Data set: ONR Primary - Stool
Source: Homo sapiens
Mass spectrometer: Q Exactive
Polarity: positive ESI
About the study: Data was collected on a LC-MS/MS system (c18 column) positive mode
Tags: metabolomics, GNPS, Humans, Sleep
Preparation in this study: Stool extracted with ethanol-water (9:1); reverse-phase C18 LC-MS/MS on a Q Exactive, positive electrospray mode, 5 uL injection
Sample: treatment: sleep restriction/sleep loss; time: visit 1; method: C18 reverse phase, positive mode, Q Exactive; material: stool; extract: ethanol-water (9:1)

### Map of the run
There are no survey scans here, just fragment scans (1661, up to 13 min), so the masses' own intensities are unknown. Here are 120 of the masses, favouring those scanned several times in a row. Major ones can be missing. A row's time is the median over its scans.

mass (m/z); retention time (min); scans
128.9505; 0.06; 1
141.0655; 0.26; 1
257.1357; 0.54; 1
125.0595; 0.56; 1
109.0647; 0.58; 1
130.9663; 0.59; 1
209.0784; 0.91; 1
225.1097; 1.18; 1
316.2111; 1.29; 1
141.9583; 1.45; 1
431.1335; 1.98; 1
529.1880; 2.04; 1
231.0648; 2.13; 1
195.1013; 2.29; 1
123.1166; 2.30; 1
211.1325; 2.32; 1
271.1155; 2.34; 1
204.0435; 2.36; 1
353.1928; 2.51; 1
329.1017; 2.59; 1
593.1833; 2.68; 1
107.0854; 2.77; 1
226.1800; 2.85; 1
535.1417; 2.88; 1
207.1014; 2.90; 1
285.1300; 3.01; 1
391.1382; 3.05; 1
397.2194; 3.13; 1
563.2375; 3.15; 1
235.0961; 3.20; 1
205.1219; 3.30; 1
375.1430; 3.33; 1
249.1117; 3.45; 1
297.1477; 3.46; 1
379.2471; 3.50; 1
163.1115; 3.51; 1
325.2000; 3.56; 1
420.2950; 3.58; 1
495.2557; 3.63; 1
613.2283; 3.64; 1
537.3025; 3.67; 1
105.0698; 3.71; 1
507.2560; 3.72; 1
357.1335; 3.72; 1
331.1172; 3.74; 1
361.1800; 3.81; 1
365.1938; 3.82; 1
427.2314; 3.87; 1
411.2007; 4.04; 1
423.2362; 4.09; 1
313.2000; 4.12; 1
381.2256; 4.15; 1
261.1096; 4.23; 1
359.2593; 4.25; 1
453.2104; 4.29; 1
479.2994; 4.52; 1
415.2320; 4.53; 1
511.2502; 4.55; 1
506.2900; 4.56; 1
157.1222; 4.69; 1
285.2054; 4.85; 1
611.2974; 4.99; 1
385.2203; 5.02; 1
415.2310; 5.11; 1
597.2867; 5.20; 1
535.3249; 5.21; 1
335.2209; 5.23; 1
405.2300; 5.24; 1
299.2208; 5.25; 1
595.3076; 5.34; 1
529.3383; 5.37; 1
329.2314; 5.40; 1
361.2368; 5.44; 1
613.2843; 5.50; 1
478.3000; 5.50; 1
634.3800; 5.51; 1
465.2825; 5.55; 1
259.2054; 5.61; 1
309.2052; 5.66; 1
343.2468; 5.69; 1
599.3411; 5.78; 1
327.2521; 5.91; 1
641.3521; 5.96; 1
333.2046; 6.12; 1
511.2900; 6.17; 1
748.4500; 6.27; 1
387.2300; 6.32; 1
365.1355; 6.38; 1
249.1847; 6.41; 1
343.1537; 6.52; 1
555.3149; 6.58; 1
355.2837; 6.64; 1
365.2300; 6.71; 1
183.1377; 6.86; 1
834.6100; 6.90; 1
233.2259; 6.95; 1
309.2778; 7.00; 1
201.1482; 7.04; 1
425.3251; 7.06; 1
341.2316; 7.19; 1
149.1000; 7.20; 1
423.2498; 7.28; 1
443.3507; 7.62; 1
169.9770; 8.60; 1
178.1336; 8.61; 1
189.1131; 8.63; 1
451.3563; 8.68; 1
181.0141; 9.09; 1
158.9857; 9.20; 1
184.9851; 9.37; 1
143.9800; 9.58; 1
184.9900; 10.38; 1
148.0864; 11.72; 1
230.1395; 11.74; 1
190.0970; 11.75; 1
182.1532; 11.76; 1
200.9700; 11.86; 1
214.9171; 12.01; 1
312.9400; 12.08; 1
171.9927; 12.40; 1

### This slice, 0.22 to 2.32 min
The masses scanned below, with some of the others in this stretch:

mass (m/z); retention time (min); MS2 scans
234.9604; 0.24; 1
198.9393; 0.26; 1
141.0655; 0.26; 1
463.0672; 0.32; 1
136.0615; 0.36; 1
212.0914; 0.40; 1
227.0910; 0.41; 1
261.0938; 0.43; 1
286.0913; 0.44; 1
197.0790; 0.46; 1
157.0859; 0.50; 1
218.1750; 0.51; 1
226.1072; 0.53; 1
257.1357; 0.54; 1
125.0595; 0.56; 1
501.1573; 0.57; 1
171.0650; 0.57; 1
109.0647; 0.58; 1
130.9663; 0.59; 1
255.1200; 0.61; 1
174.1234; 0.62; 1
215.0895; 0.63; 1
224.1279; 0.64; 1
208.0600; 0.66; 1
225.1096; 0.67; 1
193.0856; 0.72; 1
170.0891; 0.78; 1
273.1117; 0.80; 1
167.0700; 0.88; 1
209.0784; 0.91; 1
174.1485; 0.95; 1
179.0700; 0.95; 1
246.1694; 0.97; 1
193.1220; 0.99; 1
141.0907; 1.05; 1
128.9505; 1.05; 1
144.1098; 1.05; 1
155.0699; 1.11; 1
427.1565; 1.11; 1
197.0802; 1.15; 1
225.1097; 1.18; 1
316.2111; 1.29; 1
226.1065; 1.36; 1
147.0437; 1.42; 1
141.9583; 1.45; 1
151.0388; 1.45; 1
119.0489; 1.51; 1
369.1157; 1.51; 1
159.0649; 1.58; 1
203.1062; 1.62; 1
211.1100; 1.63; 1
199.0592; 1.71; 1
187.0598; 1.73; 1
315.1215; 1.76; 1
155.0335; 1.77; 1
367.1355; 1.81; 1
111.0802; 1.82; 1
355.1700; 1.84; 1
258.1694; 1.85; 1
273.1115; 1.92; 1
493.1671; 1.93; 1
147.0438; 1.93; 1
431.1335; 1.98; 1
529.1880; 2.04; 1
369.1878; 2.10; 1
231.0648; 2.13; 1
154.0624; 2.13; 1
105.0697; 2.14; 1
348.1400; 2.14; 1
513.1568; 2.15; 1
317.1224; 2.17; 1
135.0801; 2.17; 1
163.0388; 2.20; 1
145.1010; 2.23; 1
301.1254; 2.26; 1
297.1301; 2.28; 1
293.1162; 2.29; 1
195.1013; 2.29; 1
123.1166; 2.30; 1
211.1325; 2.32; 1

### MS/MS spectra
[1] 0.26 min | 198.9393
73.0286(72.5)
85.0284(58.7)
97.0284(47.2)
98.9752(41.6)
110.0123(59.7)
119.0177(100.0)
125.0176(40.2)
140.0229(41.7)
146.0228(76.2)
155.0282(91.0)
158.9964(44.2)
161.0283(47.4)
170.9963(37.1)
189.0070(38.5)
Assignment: No confident formula. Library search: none.

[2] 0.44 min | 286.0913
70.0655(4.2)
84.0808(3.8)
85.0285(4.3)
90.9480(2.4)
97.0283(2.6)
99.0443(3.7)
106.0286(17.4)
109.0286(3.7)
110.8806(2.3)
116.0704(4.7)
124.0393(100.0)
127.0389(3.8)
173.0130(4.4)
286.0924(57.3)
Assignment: Ion formula C12H16NO7+; adduct and structure open. (p = 1.00).
Peaks:
  m/z 286.0924 C12H16NO7+ (precursor)
  m/z 124.0393 C6H6NO2+
  m/z 116.0704 C5H10NO2+
  m/z 106.0286 C6H4NO+
  m/z 85.0285 C4H5O2+
  m/z 70.0655 C4H8N+

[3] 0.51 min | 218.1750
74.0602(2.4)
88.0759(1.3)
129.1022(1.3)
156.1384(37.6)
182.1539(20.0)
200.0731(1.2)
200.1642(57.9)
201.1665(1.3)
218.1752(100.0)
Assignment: C11H24NO3+; most likely C11H23NO3 as [M+H]+. No structure assigned. (p = 0.98).
Peaks:
  m/z 218.1752 C11H24NO3+ (precursor)
  m/z 200.1642 C11H22NO2+
  m/z 182.1539 C11H20NO+
  m/z 156.1384 C9H18NO+
  m/z 74.0602 C3H8NO+

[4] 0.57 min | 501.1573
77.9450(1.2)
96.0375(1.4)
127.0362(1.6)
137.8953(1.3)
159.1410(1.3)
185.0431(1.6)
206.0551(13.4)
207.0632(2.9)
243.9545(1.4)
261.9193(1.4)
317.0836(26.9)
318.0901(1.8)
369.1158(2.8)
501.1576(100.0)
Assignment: C20H30NaO13+; most likely C20H30O13 as [M+Na]+. No structure assigned. (p = 0.94). Class: Organooxygen compounds.
Peaks:
  m/z 501.1576 C20H30NaO13+ (precursor)
  m/z 369.1158 C15H22NaO9+
  m/z 317.0836 C11H18NaO9+
  m/z 207.0632 C9H12NaO4+
  m/z 206.0551 C9H11NaO4+•
  m/z 127.0362 C4H8NaO3+

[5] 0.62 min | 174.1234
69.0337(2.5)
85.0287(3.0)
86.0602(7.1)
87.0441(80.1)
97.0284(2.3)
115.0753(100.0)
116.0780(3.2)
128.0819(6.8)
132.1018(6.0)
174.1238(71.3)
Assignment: C7H16N3O2+; most likely C7H15N3O2 as [M+H]+. No structure assigned. (p = 0.99). Class: Carboxylic acids and derivatives.
Candidates for C7H15N3O2 [M+H]+, with the chance of each:
  ethyl 4-(diaminomethylideneamino)butanoate, CCOC(=O)CCCNC(=N)N (in silico), p=0.17
  none of these, p=0.83
Peaks:
  m/z 174.1238 C7H16N3O2+ (precursor)
  m/z 132.1018 C6H14NO2+
  m/z 128.0819 C5H10N3O+
  m/z 115.0753 C6H11O2+
  m/z 87.0441 C4H7O2+
  m/z 86.0602 C4H8NO+

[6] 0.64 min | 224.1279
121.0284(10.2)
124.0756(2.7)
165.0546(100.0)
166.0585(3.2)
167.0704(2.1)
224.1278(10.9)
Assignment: Ion formula C12H18NO3+; adduct and structure open. (p = 0.97). Class: Benzene and substituted derivatives.
Peaks:
  m/z 224.1278 C12H18NO3+ (precursor)
  m/z 165.0546 C9H9O3+
  m/z 121.0284 C7H5O2+

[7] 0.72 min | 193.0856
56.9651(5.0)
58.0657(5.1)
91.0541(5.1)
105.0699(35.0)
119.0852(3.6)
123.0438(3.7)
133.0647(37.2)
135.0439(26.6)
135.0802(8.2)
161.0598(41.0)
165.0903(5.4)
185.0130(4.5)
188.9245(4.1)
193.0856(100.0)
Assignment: Likely Sinapyl alcohol, COc1cc(C=CCO)cc(OC)c1O or a close isomer (C11H14O4, [M+H-H2O]+). (p = 0.71). Class: Phenols.
Candidates for C11H14O4 [M+H-H2O]+, with the chance of each:
  Sinapyl alcohol, COc1cc(C=CCO)cc(OC)c1O, p=0.17
  none of these, p=0.83
Peaks:
  m/z 193.0856 C11H13O3+ (precursor)
  m/z 165.0903 C10H13O2+
  m/z 161.0598 C10H9O2+
  m/z 135.0439 C8H7O2+
  m/z 133.0647 C9H9O+
  m/z 123.0438 C7H7O2+
  m/z 119.0852 C9H11+
  m/z 105.0699 C8H9+
  m/z 91.0541 C7H7+

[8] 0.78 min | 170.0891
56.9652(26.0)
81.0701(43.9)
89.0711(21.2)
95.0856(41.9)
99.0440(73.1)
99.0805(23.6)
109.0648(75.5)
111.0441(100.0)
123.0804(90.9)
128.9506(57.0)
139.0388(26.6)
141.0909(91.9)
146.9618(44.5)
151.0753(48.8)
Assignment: Ion formula C9H13O3+; adduct and structure open. What was isolated is the M+1 isotope of that ion. (p = 0.95)

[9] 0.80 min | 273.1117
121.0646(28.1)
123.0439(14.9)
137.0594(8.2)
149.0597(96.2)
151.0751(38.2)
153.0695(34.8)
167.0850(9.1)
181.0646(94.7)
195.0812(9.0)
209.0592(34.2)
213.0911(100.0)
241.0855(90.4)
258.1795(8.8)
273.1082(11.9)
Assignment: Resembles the [M+H]+ spectrum of Rhapontigenin (COc1ccc(C=Cc2cc(O)cc(O)c2)cc1O, m/z 259.0965); the precursor differs by +CH2. Formula C16H16O4, [M+H]+. The link is tentative.
Peaks:
  m/z 241.0855 C15H13O3+
  m/z 213.0911 C14H13O2+
  m/z 209.0592 C14H9O2+
  m/z 195.0812 C14H11O+
  m/z 181.0646 C13H9O+
  m/z 167.0850 C13H11+
  m/z 153.0695 C12H9+
  m/z 151.0751 C9H11O2+
  m/z 149.0597 C9H9O2+
  m/z 137.0594 C8H9O2+
  m/z 123.0439 C7H7O2+
  m/z 121.0646 C8H9O+

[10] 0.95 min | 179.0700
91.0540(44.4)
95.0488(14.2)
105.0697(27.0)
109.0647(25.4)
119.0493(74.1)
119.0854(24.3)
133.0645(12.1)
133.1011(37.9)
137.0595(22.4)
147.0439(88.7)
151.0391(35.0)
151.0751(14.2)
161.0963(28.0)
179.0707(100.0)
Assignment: Ion formula C10H11O3+; adduct and structure open. (p = 1.00).
Peaks:
  m/z 179.0707 C10H11O3+ (precursor)
  m/z 151.0751 C9H11O2+
  m/z 151.0391 C8H7O3+
  m/z 147.0439 C9H7O2+
  m/z 137.0595 C8H9O2+
  m/z 133.0645 C9H9O+
  m/z 119.0493 C8H7O+
  m/z 109.0647 C7H9O+
  m/z 105.0697 C8H9+
  m/z 95.0488 C6H7O+
  m/z 91.0540 C7H7+

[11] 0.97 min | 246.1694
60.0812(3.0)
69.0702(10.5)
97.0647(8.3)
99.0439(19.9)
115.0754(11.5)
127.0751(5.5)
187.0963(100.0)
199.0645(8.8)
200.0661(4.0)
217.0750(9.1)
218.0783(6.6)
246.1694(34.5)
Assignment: Best ion formula, uncertain: C12H24NO4+. (p = 0.90). Class: Organonitrogen compounds.
Peaks:
  m/z 246.1694 C12H24NO4+ (precursor)
  m/z 187.0963 C9H15O4+
  m/z 127.0751 C7H11O2+
  m/z 115.0754 C6H11O2+
  m/z 99.0439 C5H7O2+
  m/z 97.0647 C6H9O+
  m/z 69.0702 C5H9+

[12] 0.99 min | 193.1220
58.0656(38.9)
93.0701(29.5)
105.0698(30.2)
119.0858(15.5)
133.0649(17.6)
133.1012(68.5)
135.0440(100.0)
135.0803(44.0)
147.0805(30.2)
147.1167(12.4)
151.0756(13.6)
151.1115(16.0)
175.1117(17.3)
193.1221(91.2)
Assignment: [M+H-H2O]+ of C12H18O3; a weak lead is Jasmonic acid, CCC=CCC1C(=O)CCC1CC(=O)O or something close to it. (p = 0.62).
Candidates for C12H18O3 [M+H-H2O]+, with the chance of each:
  Jasmonic acid, CCC=CCC1C(=O)CCC1CC(=O)O, p=0.13
  none of these, p=0.87
Peaks:
  m/z 193.1221 C12H17O2+ (precursor)
  m/z 175.1117 C12H15O+
  m/z 151.1115 C10H15O+
  m/z 151.0756 C9H11O2+
  m/z 147.1167 C11H15+
  m/z 147.0805 C10H11O+
  m/z 135.0440 C8H7O2+
  m/z 133.0649 C9H9O+
  m/z 119.0858 C9H11+
  m/z 105.0698 C8H9+
  m/z 93.0701 C7H9+

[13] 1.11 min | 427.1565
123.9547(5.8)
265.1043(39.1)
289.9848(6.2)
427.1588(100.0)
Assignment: C18H28NaO10+; most likely C18H28O10 as [M+Na]+. No structure assigned. (p = 0.73).
Peaks:
  m/z 427.1588 C18H28NaO10+ (precursor)
  m/z 265.1043 C12H18NaO5+

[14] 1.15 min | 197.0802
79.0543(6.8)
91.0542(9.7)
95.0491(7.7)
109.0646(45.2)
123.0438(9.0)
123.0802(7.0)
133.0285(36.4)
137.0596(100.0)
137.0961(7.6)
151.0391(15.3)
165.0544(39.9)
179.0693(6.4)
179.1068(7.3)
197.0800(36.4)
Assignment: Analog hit: 1-(2-hydroxy-4,6-dimethoxyphenyl)-2-methoxyethan-1-one | COCC(=O)c1c(O)cc(OC)cc1OC | [M+H]+ | delta -30.0106 | -CH2O. Likely C10H12O4, observed as [M+H]+. The link is tentative.
Peaks:
  m/z 197.0800 C10H13O4+ (precursor)
  m/z 179.0693 C10H11O3+
  m/z 165.0544 C9H9O3+
  m/z 151.0391 C8H7O3+
  m/z 137.0596 C8H9O2+
  m/z 133.0285 C8H5O2+
  m/z 123.0438 C7H7O2+
  m/z 109.0646 C7H9O+
  m/z 95.0491 C6H7O+
  m/z 91.0542 C7H7+
  m/z 79.0543 C6H7+

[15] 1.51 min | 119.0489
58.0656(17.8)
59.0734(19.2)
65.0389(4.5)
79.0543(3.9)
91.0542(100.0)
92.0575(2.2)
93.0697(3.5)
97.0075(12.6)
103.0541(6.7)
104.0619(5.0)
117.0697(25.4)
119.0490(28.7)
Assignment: Ion formula C8H7O+; adduct and structure open. (p = 1.00).
Candidates, with the chance of each:
  Phenylacetic acid, O=C(O)Cc1ccccc1 as [M+H-H2O]+, p=0.18
  Benzofuran, c1ccc2occc2c1 as [M+H]+, p=0.07
  2-[(E)-but-1-en-3-ynyl]furan, C#CC=Cc1ccco1 as [M+H]+, p=0.04
  none of these, p=0.71
Peaks:
  m/z 119.0490 C8H7O+ (precursor)
  m/z 91.0542 C7H7+
  m/z 65.0389 C5H5+

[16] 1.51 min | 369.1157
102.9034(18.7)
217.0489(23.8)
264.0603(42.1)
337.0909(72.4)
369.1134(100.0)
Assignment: Best ion formula, uncertain: C15H22NaO9+. This scan alone may not settle the call.

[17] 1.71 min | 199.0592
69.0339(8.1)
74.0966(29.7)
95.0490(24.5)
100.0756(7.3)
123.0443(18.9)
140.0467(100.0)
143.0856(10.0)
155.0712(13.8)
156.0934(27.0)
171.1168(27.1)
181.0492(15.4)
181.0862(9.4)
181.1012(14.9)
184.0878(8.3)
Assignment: C9H11O5+; most likely C9H10O5 as [M+H]+. No structure assigned. (p = 1.00). Class: Benzene and substituted derivatives.
Candidates for C9H10O5 [M+H]+, with the chance of each:
  Syringic acid, COc1cc(C(=O)O)cc(OC)c1O, p=0.17
  3-Hydroxy-4,5-dimethoxybenzoic acid, COc1cc(C(=O)O)cc(O)c1OC, p=0.13
  none of these, p=0.70
Peaks:
  m/z 181.0492 C9H9O4+
  m/z 140.0467 C7H8O3+•
  m/z 123.0443 C7H7O2+
  m/z 95.0490 C6H7O+
  m/z 69.0339 C4H5O+

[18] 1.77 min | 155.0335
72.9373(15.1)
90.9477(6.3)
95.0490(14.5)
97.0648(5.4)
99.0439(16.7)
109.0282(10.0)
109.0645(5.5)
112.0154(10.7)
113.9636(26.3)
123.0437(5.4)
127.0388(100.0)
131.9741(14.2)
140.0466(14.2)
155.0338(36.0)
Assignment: C7H7O4+; most likely C7H6O4 as [M+H]+. No structure assigned. (p = 0.95).
Peaks:
  m/z 155.0338 C7H7O4+ (precursor)
  m/z 127.0388 C6H7O3+
  m/z 112.0154 C5H4O3+•
  m/z 109.0282 C6H5O2+
  m/z 99.0439 C5H7O2+

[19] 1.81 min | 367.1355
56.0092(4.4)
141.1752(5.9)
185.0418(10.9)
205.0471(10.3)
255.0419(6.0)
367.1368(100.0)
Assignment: Ion formula C16H24NaO8+; adduct and structure open. (p = 0.96).
Peaks:
  m/z 367.1368 C16H24NaO8+ (precursor)
  m/z 205.0471 C9H10NaO4+
  m/z 185.0418 C6H10NaO5+

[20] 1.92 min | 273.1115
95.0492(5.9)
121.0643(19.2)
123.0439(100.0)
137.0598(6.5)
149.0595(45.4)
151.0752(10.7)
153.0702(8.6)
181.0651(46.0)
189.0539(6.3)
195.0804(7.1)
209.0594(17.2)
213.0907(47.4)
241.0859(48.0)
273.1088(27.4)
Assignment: C16H17O4+; most likely C16H16O4 as [M+H]+. No structure assigned. (p = 0.99). Class: Stilbenes.
Peaks:
  m/z 273.1088 C16H17O4+ (precursor)
  m/z 241.0859 C15H13O3+
  m/z 213.0907 C14H13O2+
  m/z 209.0594 C14H9O2+
  m/z 195.0804 C14H11O+
  m/z 189.0539 C11H9O3+
  m/z 181.0651 C13H9O+
  m/z 153.0702 C12H9+
  m/z 151.0752 C9H11O2+
  m/z 149.0595 C9H9O2+
  m/z 137.0598 C8H9O2+
  m/z 123.0439 C7H7O2+
  m/z 121.0643 C8H9O+
  m/z 95.0492 C6H7O+

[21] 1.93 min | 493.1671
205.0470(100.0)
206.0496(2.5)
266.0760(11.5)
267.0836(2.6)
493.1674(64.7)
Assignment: C22H30NaO11+; most likely C22H30O11 as [M+Na]+. No structure assigned. (p = 0.96).
Candidates for C22H30O11 [M+Na]+, with the chance of each:
  COc1cc(C(O)C(CO)Oc2c(OC)cc(C(O)C(O)CO)cc2OC)cc(OC)c1O (in silico), p=0.18
  none of these, p=0.82
Peaks:
  m/z 493.1674 C22H30NaO11+ (precursor)
  m/z 266.0760 C11H15NaO6+•
  m/z 205.0470 C9H10NaO4+

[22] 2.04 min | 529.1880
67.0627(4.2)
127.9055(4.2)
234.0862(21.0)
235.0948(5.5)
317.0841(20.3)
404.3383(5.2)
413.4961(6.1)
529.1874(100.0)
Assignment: C22H34NaO13+; most likely C22H34O13 as [M+Na]+. No structure assigned. (p = 0.95). Class: Organooxygen compounds.
Peaks:
  m/z 529.1874 C22H34NaO13+ (precursor)
  m/z 317.0841 C11H18NaO9+
  m/z 235.0948 C11H16NaO4+
  m/z 234.0862 C11H15NaO4+•

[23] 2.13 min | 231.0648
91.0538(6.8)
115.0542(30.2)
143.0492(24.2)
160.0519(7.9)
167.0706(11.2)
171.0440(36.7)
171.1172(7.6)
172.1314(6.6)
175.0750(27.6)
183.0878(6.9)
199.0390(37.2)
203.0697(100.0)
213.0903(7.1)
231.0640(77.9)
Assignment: Ion formula C13H11O4+; adduct and structure open. (p = 1.00).
Peaks:
  m/z 231.0640 C13H11O4+ (precursor)
  m/z 203.0697 C12H11O3+
  m/z 199.0390 C12H7O3+
  m/z 175.0750 C11H11O2+
  m/z 171.0440 C11H7O2+
  m/z 143.0492 C10H7O+
  m/z 115.0542 C9H7+
  m/z 91.0538 C7H7+

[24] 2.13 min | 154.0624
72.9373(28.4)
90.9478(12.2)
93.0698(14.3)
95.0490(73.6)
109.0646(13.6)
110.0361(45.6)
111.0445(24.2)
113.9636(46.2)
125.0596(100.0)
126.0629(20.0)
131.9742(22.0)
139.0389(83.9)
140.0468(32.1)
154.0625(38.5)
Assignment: Low-mass fragments fit 139.0389 C7H7O3+, 125.0596 C7H9O2+, 109.0646 C7H9O+, 95.0490 C6H7O+, 93.0698 C7H9+. Tentative formulas, best first: C4H13NO3P+ 0.29. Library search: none.

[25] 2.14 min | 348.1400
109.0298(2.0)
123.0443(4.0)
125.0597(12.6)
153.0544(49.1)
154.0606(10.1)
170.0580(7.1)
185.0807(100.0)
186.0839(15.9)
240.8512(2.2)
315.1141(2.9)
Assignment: Low-mass fragments fit 153.0544 C8H9O3+, 125.0597 C7H9O2+. Tentative formulas, best first: C13H22N3O8+ 0.12. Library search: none.

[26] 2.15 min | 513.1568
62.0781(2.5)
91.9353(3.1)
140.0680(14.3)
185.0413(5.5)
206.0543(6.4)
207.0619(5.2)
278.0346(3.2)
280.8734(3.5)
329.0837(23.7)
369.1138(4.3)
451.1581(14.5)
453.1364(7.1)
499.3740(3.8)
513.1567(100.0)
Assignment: C21H30NaO13+; most likely C21H30O13 as [M+Na]+. No structure assigned. (p = 0.96). Class: Saccharolipids.
Candidates for C21H30O13 [M+Na]+, with the chance of each:
  COc1cc(CO)cc(OC)c1OC1OC(COC(=O)CC(C)(O)CC(=O)O)C(O)C(O)C1O (in silico), p=0.15
  COc1cc(OC2OC(COC(=O)CC(C)(O)CC(=O)O)C(O)C(O)C2O)cc(OC)c1OC (in silico), p=0.06
  none of these, p=0.79
Peaks:
  m/z 513.1567 C21H30NaO13+ (precursor)
  m/z 453.1364 C19H26NaO11+
  m/z 451.1581 C20H28NaO10+
  m/z 329.0837 C12H18NaO9+
  m/z 207.0619 C9H12NaO4+
  m/z 206.0543 C9H11NaO4+•
  m/z 185.0413 C6H10NaO5+

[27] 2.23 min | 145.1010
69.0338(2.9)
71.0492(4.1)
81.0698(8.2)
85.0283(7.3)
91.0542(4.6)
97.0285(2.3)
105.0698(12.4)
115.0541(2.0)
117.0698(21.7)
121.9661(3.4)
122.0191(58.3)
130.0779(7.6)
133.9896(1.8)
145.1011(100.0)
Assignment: Ion formula C11H13+; adduct and structure open.

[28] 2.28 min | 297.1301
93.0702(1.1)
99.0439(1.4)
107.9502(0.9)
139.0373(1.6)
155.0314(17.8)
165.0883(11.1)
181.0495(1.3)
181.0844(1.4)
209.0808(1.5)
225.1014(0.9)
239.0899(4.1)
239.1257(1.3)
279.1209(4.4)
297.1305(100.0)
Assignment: C13H22NaO6+; most likely C13H22O6 as [M+Na]+. No structure assigned. (p = 0.95).
Peaks:
  m/z 297.1305 C13H22NaO6+ (precursor)
  m/z 279.1209 C13H20NaO5+
  m/z 239.1257 C11H20NaO4+
  m/z 209.0808 C11H13O4+
  m/z 165.0883 C8H14NaO2+
  m/z 155.0314 C5H8NaO4+
  m/z 139.0373 C5H8NaO3+
  m/z 99.0439 C5H7O2+
  m/z 93.0702 C7H9+

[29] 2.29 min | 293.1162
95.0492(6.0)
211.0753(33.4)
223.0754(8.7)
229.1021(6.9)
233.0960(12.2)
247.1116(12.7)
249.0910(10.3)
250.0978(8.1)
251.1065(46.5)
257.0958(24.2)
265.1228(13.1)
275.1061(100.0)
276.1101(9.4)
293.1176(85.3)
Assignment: Ion formula C19H17O3+; adduct and structure open. (p = 1.00).
Peaks:
  m/z 293.1176 C19H17O3+ (precursor)
  m/z 275.1061 C19H15O2+
  m/z 265.1228 C18H17O2+
  m/z 257.0958 C19H13O+
  m/z 251.1065 C17H15O2+
  m/z 249.0910 C17H13O2+
  m/z 247.1116 C18H15O+
  m/z 233.0960 C17H13O+
  m/z 223.0754 C15H11O2+
  m/z 211.0753 C14H11O2+
  m/z 95.0492 C6H7O+

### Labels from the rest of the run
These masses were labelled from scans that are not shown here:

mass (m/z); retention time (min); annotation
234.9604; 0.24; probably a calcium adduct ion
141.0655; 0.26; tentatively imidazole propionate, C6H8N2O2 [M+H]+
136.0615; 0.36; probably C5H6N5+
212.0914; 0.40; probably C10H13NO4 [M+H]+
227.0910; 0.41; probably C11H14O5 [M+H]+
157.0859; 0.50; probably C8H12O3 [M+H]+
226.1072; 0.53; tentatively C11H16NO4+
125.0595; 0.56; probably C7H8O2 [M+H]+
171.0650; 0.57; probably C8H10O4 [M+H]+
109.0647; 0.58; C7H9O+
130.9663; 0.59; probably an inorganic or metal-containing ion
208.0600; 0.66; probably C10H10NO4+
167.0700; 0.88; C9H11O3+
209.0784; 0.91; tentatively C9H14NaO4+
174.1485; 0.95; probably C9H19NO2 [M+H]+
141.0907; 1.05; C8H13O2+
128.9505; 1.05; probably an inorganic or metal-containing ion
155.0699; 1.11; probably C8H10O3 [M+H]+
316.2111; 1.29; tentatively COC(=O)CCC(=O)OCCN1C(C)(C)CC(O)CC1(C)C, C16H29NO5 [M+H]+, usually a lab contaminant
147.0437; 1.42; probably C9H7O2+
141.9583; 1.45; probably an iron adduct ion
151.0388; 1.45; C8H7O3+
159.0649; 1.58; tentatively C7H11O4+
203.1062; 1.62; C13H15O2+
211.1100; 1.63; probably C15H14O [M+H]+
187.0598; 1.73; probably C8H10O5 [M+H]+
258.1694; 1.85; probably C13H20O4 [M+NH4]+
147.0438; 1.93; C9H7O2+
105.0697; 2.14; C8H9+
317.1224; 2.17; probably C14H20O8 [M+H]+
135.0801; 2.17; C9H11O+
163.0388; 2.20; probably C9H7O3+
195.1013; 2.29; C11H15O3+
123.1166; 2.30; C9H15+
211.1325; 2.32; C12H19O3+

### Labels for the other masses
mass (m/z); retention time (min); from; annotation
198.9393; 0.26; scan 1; unassigned
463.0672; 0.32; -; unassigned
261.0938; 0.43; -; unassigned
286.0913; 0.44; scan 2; C12H16NO7+
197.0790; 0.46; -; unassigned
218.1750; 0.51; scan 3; probably C11H23NO3 [M+H]+
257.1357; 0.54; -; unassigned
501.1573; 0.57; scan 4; probably C20H30O13 [M+Na]+
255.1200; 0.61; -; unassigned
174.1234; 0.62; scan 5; probably C7H15N3O2 [M+H]+
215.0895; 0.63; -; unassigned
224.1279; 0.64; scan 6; C12H18NO3+
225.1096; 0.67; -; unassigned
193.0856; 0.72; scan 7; likely Sinapyl alcohol or an isomer, C11H14O4 [M+H-H2O]+
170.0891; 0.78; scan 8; perhaps an isotope peak of C9H13O3+
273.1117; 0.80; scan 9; probably C16H16O4 [M+H]+
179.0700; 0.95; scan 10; C10H11O3+
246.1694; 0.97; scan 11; tentatively C12H24NO4+
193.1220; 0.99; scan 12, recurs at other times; tentatively Jasmonic acid or an isomer, C12H18O3 [M+H-H2O]+ (perhaps background, or a peak's tail)
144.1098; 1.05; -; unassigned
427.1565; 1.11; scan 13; probably C18H28O10 [M+Na]+
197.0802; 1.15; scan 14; probably C10H12O4 [M+H]+
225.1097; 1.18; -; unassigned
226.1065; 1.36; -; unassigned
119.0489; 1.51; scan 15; C8H7O+
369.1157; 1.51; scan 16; tentatively C15H22NaO9+
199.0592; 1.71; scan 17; probably C9H10O5 [M+H]+
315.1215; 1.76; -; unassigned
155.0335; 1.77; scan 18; probably C7H6O4 [M+H]+
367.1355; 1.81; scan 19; C16H24NaO8+
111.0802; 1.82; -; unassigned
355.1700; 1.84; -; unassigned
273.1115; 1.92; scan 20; probably C16H16O4 [M+H]+
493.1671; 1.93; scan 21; probably C22H30O11 [M+Na]+
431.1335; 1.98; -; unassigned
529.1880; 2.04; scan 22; probably C22H34O13 [M+Na]+
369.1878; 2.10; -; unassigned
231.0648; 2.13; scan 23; C13H11O4+
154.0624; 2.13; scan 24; unassigned
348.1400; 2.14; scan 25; unassigned
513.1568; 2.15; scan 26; probably C21H30O13 [M+Na]+
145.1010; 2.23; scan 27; probably C11H13+
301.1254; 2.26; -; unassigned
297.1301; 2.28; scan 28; probably C13H22O6 [M+Na]+
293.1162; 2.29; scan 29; C19H17O3+